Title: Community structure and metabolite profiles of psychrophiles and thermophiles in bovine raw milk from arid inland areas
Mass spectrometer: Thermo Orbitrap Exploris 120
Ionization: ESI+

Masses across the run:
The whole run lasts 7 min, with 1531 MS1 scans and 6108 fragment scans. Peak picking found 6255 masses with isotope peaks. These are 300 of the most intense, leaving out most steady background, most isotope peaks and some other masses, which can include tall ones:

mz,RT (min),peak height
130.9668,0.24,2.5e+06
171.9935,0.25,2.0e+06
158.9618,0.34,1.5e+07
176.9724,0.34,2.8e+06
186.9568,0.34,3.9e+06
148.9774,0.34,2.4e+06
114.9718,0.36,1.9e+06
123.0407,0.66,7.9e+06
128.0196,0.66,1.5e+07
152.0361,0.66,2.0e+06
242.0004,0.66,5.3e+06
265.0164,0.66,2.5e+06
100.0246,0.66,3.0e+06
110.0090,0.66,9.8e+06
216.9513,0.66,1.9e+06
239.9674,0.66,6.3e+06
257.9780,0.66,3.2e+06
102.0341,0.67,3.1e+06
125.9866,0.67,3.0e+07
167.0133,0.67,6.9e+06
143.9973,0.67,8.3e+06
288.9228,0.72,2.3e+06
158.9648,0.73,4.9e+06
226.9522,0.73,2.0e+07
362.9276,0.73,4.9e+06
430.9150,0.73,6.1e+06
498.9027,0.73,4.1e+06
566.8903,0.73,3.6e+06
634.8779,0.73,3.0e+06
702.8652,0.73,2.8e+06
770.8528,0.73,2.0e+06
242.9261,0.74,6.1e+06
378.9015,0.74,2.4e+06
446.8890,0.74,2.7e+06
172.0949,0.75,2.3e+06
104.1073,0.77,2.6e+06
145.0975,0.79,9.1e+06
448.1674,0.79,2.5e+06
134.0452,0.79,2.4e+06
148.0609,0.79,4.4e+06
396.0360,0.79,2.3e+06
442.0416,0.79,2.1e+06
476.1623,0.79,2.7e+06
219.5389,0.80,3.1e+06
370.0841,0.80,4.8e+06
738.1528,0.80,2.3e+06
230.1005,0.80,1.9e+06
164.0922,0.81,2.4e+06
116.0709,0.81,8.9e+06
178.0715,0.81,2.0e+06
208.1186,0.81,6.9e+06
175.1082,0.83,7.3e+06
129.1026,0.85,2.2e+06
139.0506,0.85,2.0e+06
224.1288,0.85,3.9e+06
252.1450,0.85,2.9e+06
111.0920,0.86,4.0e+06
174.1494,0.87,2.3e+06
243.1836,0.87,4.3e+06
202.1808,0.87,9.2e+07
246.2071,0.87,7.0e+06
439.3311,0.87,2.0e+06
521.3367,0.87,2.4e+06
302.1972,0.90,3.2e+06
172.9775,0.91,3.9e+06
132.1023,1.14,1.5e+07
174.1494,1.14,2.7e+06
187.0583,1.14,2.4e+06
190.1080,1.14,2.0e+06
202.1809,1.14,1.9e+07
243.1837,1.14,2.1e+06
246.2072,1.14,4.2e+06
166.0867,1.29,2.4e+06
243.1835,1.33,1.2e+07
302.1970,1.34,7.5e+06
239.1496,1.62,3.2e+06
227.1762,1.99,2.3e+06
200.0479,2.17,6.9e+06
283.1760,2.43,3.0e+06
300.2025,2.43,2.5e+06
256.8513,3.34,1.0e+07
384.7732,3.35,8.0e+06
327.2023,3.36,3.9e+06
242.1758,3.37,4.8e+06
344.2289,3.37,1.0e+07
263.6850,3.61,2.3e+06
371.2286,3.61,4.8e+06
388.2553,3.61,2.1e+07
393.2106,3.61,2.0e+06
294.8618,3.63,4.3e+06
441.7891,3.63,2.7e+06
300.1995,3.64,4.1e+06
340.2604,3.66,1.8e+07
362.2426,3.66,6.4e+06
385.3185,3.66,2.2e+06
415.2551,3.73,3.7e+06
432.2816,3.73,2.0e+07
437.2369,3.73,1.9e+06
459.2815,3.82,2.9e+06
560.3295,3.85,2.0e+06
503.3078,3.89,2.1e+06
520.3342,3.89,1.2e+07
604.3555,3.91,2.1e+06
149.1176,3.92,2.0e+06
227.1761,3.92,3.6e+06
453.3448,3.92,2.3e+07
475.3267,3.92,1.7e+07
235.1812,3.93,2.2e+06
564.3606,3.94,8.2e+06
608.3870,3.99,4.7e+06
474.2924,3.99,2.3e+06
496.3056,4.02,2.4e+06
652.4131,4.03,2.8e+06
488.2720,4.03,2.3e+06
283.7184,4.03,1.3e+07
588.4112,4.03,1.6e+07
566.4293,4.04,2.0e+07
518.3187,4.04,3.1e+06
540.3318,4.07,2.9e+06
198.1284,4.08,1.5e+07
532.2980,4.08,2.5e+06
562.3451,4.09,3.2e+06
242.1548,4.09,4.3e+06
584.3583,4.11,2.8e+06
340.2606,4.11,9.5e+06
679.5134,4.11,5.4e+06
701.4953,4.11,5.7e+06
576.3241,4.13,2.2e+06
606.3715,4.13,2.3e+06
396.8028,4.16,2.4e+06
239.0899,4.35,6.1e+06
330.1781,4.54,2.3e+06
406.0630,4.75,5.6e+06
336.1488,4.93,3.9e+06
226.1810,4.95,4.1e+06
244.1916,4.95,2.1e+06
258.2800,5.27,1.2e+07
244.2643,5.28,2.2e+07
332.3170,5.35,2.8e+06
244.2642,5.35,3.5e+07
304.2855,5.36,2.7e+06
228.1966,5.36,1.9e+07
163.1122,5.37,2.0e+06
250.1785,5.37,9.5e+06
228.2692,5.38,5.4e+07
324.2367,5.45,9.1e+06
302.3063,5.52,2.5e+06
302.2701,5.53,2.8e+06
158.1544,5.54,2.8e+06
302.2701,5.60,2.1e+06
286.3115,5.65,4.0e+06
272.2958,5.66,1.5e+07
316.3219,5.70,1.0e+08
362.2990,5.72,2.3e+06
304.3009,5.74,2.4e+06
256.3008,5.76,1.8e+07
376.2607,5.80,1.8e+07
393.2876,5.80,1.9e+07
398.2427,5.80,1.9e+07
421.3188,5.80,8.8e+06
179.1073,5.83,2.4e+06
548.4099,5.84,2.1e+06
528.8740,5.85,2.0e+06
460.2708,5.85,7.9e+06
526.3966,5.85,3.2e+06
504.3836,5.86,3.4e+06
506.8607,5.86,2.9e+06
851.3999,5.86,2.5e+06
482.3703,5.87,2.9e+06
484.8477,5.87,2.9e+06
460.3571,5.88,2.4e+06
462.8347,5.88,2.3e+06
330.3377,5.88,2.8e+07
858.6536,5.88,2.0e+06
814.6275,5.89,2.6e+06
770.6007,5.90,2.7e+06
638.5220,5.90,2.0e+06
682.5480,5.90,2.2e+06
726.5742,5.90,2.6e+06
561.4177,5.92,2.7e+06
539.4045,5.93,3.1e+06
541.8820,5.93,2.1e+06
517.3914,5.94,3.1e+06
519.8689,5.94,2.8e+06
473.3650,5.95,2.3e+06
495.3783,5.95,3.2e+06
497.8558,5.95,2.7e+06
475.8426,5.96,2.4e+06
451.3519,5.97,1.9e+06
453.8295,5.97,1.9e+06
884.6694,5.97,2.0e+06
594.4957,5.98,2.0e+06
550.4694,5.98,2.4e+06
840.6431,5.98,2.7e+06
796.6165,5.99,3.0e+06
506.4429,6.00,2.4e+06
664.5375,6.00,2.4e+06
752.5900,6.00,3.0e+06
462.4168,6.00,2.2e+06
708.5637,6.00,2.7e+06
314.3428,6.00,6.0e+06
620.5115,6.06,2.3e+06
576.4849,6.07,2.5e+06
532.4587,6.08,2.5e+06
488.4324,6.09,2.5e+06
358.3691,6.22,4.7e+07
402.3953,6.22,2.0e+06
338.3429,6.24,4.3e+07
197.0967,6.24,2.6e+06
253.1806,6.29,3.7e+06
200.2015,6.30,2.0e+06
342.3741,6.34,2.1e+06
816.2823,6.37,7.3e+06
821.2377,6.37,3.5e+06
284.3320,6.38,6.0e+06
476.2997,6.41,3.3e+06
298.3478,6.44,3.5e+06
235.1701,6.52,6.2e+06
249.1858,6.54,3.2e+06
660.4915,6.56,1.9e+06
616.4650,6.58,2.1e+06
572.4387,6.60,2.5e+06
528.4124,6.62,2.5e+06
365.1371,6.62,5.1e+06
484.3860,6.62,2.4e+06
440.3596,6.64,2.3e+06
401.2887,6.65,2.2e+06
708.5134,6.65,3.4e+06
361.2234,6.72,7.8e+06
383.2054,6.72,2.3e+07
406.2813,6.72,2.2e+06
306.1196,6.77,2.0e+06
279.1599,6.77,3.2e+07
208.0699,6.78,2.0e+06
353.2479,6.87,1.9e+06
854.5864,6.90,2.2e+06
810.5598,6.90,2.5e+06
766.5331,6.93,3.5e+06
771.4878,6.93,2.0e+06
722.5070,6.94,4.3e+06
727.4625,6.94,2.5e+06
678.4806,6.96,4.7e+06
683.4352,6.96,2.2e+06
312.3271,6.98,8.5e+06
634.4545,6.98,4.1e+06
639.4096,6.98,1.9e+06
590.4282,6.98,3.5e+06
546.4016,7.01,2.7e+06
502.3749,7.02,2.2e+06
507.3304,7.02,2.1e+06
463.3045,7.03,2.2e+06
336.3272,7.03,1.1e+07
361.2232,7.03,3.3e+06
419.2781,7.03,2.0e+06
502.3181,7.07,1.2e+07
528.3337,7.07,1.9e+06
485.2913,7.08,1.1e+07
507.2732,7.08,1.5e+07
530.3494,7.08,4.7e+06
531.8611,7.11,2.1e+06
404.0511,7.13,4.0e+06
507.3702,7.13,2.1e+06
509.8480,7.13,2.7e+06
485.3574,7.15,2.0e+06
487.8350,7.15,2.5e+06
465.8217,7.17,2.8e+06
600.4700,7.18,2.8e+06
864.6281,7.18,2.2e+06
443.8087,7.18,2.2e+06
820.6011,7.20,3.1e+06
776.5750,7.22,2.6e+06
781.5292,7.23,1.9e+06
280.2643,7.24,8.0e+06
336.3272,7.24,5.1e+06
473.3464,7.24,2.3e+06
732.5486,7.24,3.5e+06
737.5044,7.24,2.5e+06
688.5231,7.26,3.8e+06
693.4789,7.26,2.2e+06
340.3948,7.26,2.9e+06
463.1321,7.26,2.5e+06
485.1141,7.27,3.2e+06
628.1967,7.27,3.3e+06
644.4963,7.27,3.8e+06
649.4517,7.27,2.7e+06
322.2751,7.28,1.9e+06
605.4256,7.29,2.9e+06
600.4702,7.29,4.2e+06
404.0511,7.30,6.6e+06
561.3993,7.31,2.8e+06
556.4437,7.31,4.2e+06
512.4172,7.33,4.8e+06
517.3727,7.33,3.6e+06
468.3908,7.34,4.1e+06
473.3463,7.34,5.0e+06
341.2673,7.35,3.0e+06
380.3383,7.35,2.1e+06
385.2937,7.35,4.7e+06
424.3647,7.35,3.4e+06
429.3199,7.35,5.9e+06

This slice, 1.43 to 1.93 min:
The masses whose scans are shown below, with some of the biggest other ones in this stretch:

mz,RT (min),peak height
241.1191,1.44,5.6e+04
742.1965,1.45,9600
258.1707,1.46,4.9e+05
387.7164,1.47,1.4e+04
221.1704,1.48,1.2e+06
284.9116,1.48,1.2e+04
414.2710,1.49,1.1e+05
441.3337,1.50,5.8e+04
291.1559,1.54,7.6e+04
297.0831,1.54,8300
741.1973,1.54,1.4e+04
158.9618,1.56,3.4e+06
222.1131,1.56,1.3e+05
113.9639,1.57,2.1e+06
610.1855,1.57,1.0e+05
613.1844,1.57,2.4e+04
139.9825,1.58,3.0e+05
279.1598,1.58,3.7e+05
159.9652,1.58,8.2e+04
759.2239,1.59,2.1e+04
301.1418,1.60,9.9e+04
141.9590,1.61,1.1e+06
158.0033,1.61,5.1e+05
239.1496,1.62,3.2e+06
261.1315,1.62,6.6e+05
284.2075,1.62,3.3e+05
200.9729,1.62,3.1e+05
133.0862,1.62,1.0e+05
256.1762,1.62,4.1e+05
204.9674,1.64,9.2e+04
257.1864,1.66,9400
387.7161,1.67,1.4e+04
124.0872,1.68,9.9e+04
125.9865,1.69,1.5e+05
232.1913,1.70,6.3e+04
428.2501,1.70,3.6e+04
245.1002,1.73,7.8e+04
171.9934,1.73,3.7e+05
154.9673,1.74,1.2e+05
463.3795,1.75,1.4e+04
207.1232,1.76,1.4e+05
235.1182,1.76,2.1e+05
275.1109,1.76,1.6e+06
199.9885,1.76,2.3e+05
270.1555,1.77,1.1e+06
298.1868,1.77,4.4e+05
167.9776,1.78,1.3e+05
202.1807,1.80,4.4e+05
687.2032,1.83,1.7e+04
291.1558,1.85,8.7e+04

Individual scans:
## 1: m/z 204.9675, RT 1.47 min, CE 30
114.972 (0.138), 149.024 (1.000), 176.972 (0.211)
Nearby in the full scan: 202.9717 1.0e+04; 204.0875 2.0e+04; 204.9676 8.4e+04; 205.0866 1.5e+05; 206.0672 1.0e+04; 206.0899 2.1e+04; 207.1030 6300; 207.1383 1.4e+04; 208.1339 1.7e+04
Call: Likely inorganic or metal-containing ion. This scan alone may not settle the call. The spectrum may be mixed.

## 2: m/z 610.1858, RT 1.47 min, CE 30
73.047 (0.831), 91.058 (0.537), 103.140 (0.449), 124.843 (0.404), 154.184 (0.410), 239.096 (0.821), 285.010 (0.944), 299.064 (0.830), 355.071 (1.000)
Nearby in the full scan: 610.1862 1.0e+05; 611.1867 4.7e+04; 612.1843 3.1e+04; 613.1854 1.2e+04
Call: Likely siloxane background ion.

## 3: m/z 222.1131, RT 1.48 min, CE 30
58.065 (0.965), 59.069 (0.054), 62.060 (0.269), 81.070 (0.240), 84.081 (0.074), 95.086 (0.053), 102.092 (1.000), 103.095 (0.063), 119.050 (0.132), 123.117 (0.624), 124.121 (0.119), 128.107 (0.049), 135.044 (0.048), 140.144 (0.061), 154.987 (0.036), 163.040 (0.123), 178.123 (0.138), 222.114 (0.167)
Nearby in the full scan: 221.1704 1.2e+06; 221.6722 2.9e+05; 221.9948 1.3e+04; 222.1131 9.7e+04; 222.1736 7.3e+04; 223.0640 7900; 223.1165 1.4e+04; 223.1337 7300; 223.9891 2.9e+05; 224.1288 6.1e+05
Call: Composition C12H16NO3+; not identified further.

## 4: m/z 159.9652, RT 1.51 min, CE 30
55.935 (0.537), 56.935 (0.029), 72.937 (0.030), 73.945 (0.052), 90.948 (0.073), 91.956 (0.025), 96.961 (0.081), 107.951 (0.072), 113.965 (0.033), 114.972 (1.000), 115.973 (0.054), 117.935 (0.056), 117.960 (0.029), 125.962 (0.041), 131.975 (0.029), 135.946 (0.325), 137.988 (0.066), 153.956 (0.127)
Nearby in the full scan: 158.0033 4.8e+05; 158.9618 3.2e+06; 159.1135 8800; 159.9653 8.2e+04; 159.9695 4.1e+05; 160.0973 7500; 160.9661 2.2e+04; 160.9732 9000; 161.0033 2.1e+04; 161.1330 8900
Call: Likely inorganic or metal-containing ion. The spectrum may be mixed.

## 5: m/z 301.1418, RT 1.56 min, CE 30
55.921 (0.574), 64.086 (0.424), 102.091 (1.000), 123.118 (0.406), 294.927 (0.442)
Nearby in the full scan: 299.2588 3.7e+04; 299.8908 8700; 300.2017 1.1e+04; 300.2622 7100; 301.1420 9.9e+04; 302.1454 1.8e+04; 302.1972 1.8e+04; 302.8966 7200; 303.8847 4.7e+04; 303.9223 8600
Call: Composition C16H22NaO4+; not identified further. Another ion of the same compound would help confirm this. Some main peaks are unassigned, so the spectrum may be mixed.

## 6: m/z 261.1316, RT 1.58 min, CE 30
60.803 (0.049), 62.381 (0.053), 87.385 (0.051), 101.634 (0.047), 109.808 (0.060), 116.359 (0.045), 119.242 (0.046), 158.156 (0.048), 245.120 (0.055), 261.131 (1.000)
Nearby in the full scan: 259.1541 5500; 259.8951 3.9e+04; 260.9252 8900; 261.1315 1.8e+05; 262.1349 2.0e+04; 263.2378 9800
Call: Tentative composition C10H22NaO6+. Another ion of the same compound would help confirm this.

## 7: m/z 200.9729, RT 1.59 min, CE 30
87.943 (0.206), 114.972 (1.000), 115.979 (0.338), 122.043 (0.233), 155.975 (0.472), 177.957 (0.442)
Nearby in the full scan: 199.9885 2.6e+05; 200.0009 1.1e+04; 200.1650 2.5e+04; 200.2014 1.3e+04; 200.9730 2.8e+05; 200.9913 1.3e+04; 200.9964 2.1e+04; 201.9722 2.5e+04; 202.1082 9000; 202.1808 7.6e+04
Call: Likely inorganic or metal-containing ion.

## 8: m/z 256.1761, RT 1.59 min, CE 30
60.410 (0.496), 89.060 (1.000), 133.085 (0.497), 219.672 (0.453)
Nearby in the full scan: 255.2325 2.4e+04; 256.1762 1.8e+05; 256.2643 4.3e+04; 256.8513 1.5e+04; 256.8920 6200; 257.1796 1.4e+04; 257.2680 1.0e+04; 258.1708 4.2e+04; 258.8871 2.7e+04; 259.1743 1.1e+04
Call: Comes out with scan 6, and the two masses fit one molecule, C10H22O6, as [M+Na]+ there and [M+NH4]+ here. So this ion is probably C10H26NO6+.
Chance of each structure for C10H22O6 [M+NH4]+: 0.11 pentaethylene glycol, OCCOCCOCCOCCOCCO | 0.89 not listed

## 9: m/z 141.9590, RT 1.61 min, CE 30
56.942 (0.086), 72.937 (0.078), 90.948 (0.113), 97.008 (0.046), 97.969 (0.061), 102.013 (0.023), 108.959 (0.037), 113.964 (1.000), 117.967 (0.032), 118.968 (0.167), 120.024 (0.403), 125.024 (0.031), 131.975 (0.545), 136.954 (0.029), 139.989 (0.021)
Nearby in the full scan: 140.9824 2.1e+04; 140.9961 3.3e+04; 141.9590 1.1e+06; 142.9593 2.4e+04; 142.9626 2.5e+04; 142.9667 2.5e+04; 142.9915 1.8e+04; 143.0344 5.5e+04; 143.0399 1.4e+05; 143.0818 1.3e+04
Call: Likely inorganic or metal-containing ion.

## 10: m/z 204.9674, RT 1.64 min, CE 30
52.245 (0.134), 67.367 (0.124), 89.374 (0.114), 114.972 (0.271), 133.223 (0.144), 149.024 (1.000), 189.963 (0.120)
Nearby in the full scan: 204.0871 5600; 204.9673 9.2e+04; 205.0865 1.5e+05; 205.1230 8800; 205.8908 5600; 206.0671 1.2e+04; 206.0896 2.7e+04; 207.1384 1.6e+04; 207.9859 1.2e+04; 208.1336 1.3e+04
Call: Likely inorganic or metal-containing ion. This scan alone may not settle the call. The spectrum may be mixed.

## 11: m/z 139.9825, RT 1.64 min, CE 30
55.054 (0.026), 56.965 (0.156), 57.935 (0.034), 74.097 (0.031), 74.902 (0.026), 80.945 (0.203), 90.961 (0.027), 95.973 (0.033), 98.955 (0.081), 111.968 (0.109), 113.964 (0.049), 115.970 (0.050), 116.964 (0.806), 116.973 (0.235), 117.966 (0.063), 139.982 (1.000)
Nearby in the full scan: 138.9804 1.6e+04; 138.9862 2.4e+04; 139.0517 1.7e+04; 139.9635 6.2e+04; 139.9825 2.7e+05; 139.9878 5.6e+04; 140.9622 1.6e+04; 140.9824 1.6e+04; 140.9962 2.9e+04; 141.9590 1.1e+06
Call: Likely inorganic or metal-containing ion.

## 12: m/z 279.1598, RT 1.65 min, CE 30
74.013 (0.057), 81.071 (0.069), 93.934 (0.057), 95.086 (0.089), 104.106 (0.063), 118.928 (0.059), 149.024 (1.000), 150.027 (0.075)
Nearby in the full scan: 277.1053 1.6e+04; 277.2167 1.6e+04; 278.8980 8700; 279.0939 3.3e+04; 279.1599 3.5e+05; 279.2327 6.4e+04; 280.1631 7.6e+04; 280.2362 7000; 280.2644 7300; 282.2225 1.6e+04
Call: Tentatively Dibutyl phthalate, CCCCOC(=O)c1ccccc1C(=O)OCCCC or a related isomer (C16H22O4, [M+H]+).

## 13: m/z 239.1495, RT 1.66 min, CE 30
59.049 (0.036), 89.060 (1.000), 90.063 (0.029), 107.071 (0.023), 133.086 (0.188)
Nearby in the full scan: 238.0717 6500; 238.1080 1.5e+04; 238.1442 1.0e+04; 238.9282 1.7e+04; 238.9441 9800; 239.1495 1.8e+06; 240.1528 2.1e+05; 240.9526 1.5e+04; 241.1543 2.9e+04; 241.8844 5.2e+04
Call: Comes out with scan 6, and together they fit one molecule, C10H22O6, as [M+Na]+ there and [M+H]+ here. Likely pentaethylene glycol, OCCOCCOCCOCCOCCO (C10H22O6, [M+H]+).
Chance of each structure for C10H22O6 [M+H]+: 0.89 pentaethylene glycol, OCCOCCOCCOCCOCCO | 0.11 not listed

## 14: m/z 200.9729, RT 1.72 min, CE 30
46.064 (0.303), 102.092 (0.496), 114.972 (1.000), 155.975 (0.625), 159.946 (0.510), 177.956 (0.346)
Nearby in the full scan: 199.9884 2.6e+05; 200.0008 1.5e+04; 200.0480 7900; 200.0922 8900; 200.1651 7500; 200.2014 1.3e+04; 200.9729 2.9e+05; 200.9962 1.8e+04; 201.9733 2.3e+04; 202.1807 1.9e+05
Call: Likely inorganic or metal-containing ion.

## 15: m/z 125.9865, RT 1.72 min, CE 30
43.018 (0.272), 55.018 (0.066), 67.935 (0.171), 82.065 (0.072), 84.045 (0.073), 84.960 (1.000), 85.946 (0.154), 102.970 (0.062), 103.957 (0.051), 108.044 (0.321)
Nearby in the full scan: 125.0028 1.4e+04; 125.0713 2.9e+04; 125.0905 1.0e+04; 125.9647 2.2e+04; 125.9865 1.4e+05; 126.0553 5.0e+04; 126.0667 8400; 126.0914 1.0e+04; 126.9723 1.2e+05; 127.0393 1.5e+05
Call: Likely inorganic or metal-containing ion.

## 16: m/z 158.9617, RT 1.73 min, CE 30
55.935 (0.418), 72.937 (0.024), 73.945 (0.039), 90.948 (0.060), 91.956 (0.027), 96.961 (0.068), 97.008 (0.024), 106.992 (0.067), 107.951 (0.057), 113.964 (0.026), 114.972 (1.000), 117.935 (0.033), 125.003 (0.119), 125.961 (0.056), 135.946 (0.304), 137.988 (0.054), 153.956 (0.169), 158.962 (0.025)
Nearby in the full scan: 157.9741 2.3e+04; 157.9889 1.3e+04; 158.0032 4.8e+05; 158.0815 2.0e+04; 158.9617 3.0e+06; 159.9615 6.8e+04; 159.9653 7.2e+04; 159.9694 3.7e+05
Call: Likely salt cluster ion.

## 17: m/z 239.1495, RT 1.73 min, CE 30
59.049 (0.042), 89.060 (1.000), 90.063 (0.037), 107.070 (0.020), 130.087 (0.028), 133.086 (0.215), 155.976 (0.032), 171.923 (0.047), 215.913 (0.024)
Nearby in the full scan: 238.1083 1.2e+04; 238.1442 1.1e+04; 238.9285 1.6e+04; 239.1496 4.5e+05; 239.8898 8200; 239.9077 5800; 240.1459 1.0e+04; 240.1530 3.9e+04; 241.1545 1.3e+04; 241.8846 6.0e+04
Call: Elutes with scan 6, and the two masses fit one molecule, C10H22O6, as [M+Na]+ there and [M+H]+ here. Likely pentaethylene glycol, OCCOCCOCCOCCOCCO (C10H22O6, [M+H]+).
Chance of each structure for C10H22O6 [M+H]+: 0.87 pentaethylene glycol, OCCOCCOCCOCCOCCO | 0.13 not listed

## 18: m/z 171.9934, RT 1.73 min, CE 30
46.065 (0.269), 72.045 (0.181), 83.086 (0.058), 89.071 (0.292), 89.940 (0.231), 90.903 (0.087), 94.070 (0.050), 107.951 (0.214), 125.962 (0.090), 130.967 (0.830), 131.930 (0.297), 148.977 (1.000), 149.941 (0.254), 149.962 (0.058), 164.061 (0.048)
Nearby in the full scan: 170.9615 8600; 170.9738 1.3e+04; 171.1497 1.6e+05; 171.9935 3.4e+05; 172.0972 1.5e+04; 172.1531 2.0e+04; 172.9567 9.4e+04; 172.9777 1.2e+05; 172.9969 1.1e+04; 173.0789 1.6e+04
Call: Likely inorganic or metal-containing ion.

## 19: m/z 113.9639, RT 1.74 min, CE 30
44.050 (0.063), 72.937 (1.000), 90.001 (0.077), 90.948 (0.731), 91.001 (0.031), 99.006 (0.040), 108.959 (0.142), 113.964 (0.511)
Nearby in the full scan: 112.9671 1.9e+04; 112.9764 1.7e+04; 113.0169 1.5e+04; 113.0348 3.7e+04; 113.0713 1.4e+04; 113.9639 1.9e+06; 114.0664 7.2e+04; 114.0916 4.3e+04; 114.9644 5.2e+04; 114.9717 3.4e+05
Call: Probably not a sample metabolite as such: iron adduct ion, FeC2H4NO+.

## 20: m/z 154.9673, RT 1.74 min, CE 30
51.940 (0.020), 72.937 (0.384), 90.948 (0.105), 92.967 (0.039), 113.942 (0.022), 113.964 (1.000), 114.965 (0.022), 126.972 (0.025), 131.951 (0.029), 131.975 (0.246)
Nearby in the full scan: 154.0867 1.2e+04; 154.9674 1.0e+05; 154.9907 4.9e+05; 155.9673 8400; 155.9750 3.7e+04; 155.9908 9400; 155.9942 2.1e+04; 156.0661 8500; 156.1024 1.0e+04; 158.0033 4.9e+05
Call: Likely inorganic or metal-containing ion. The spectrum may be mixed.

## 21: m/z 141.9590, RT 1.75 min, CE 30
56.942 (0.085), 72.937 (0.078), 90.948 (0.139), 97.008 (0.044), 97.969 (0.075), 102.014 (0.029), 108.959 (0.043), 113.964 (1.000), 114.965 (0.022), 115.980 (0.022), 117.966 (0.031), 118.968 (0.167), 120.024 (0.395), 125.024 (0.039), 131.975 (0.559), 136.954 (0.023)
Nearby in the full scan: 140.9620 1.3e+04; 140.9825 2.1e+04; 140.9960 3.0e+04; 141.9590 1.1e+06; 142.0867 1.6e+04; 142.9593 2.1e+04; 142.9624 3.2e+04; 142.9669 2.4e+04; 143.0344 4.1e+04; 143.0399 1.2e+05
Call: Likely inorganic or metal-containing ion.

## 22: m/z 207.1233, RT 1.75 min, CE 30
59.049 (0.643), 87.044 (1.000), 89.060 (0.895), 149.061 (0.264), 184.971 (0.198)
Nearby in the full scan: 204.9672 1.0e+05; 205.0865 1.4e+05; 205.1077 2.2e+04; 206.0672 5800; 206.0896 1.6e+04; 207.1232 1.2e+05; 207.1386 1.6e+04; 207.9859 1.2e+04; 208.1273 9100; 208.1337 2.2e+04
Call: Ion C9H19O5+, likely [M+H]+ of C9H18O5; structure open.
Chance of each structure for C9H18O5 [M+H]+: 0.13 COCCOCCOCCOC(C)=O | 0.87 not listed

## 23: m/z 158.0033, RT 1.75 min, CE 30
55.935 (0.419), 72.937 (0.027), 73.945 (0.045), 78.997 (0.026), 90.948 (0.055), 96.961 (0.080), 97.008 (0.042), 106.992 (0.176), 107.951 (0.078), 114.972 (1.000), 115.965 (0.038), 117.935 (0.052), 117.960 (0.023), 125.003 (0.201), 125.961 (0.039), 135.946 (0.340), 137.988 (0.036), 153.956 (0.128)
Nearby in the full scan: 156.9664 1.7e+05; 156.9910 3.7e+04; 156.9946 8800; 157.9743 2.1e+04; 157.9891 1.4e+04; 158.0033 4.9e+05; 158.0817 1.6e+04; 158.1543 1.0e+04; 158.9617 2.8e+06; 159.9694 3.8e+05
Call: Likely inorganic or metal-containing ion.

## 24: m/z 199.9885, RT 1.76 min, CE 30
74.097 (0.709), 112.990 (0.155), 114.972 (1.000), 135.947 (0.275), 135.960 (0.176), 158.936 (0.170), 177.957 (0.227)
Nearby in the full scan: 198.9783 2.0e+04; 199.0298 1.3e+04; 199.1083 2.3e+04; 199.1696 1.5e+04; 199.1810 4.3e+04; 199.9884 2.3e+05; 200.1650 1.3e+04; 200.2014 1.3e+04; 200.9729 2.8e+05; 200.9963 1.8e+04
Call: Likely inorganic or metal-containing ion.

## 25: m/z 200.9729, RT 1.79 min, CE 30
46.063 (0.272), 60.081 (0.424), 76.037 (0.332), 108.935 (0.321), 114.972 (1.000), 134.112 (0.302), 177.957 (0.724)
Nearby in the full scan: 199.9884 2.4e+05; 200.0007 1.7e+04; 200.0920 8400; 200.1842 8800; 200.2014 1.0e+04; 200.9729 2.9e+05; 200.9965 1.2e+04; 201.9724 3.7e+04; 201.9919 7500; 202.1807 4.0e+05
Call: Likely inorganic or metal-containing ion. This scan alone may not settle the call.

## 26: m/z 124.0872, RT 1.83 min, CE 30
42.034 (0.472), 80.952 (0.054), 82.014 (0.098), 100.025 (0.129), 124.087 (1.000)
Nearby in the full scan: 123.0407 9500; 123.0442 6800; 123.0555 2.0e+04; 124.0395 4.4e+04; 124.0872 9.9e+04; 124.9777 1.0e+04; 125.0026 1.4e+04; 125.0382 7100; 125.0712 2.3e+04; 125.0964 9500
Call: Tentative composition C6H10N3+.

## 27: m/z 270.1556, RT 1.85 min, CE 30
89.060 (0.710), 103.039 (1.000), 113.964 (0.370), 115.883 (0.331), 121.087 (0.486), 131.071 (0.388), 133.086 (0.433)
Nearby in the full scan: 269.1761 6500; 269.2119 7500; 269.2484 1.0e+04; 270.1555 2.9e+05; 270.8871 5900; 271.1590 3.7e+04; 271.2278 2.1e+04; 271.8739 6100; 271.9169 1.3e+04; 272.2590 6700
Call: Tentative composition C10H24NO7+.

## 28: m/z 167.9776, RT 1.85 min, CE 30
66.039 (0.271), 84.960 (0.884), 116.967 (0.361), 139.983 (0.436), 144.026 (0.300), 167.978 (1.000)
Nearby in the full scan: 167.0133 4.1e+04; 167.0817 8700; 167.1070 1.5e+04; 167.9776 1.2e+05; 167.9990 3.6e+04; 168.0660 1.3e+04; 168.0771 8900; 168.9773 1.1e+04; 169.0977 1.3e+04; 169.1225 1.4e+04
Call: Likely inorganic or metal-containing ion.

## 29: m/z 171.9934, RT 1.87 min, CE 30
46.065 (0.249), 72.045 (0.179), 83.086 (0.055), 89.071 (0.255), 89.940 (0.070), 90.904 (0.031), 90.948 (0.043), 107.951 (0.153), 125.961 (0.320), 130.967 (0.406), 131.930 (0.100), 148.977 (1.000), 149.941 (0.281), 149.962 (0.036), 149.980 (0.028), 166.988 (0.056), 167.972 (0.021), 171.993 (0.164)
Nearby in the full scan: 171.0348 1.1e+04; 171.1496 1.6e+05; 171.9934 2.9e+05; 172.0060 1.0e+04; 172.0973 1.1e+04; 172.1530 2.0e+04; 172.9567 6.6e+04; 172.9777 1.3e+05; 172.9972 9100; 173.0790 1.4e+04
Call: Likely inorganic or metal-containing ion.

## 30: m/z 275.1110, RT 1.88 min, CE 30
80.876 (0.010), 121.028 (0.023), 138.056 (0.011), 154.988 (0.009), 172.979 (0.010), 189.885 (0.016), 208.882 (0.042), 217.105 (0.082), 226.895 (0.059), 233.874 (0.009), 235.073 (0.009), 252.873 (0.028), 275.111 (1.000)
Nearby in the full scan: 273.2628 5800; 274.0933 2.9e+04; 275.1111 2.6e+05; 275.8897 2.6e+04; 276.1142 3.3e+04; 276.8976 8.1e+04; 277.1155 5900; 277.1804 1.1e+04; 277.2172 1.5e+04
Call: Tentative composition C10H20NaO7+. This scan alone may not settle the call.

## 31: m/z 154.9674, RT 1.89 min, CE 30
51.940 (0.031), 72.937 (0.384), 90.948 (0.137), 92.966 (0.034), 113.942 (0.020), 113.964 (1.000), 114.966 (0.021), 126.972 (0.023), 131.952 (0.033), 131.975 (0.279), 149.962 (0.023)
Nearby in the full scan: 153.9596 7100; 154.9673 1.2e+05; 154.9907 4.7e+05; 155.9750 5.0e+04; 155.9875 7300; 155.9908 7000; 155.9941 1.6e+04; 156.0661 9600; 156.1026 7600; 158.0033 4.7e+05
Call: Likely inorganic or metal-containing ion. The spectrum may be mixed.

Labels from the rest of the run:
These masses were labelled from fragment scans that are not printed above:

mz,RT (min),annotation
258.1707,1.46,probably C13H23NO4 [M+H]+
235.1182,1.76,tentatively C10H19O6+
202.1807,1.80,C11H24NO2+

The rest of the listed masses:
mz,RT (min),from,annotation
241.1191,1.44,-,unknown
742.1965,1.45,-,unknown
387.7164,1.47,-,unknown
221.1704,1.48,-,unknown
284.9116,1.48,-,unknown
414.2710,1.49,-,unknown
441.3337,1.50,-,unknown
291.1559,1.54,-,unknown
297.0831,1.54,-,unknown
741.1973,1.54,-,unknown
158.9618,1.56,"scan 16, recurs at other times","probably a salt cluster ion (perhaps background, or a peak's tail)"
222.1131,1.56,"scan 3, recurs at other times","C12H16NO3+ (perhaps background, or a peak's tail)"
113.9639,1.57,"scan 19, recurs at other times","probably an iron adduct ion (perhaps background, or a peak's tail)"
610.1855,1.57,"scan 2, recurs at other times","probably a siloxane background ion (perhaps background, or a peak's tail)"
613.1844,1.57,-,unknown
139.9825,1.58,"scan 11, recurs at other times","probably an inorganic or metal-containing ion (perhaps background, or a peak's tail)"
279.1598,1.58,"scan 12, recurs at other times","tentatively Dibutyl phthalate or an isomer, C16H22O4 [M+H]+, usually a lab contaminant (perhaps background, or a peak's tail)"
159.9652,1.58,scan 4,probably an inorganic or metal-containing ion
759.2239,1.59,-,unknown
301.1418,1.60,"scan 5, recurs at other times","probably C16H22NaO4+ (the spectrum may be mixed) (perhaps background, or a peak's tail)"
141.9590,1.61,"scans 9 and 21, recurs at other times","probably an inorganic or metal-containing ion (perhaps background, or a peak's tail)"
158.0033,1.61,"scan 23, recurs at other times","probably an inorganic or metal-containing ion (perhaps background, or a peak's tail)"
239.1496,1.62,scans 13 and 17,"likely pentaethylene glycol, C10H22O6 [M+H]+, usually a lab contaminant"
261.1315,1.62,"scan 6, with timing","probably [M+Na]+ of the molecule that gives 239.1496 (likely pentaethylene glycol), usually a lab contaminant"
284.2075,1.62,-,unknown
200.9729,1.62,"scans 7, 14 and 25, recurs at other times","probably an inorganic or metal-containing ion (perhaps background, or a peak's tail)"
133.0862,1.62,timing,"probably an in-source fragment of the molecule that gives 239.1496 (likely pentaethylene glycol), usually a lab contaminant"
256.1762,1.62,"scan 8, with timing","probably [M+NH4]+ of the molecule that gives 239.1496 (likely pentaethylene glycol), usually a lab contaminant"
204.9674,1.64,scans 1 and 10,probably an inorganic or metal-containing ion
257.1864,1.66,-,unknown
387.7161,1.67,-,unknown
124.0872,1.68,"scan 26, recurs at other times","tentatively C6H10N3+ (perhaps background, or a peak's tail)"
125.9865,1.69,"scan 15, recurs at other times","probably an inorganic or metal-containing ion (perhaps background, or a peak's tail)"
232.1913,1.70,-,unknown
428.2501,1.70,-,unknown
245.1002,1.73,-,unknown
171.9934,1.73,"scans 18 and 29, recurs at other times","probably an inorganic or metal-containing ion (perhaps background, or a peak's tail)"
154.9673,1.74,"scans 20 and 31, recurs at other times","probably an inorganic or metal-containing ion (perhaps background, or a peak's tail)"
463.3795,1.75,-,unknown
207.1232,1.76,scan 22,probably C9H18O5 [M+H]+
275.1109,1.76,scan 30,tentatively C10H20NaO7+
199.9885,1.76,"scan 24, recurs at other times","probably an inorganic or metal-containing ion (perhaps background, or a peak's tail)"
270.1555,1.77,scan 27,tentatively C10H24NO7+
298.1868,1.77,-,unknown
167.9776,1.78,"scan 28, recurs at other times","probably an inorganic or metal-containing ion (perhaps background, or a peak's tail)"
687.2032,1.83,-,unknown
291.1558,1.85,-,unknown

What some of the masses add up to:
- At 1.62 min, 4 masses probably come from one molecule, likely pentaethylene glycol (C10H22O6), usually a lab contaminant: 239.1496 [M+H]+, 261.1315 [M+Na]+, 256.1762 [M+NH4]+ and 133.0862 fragment.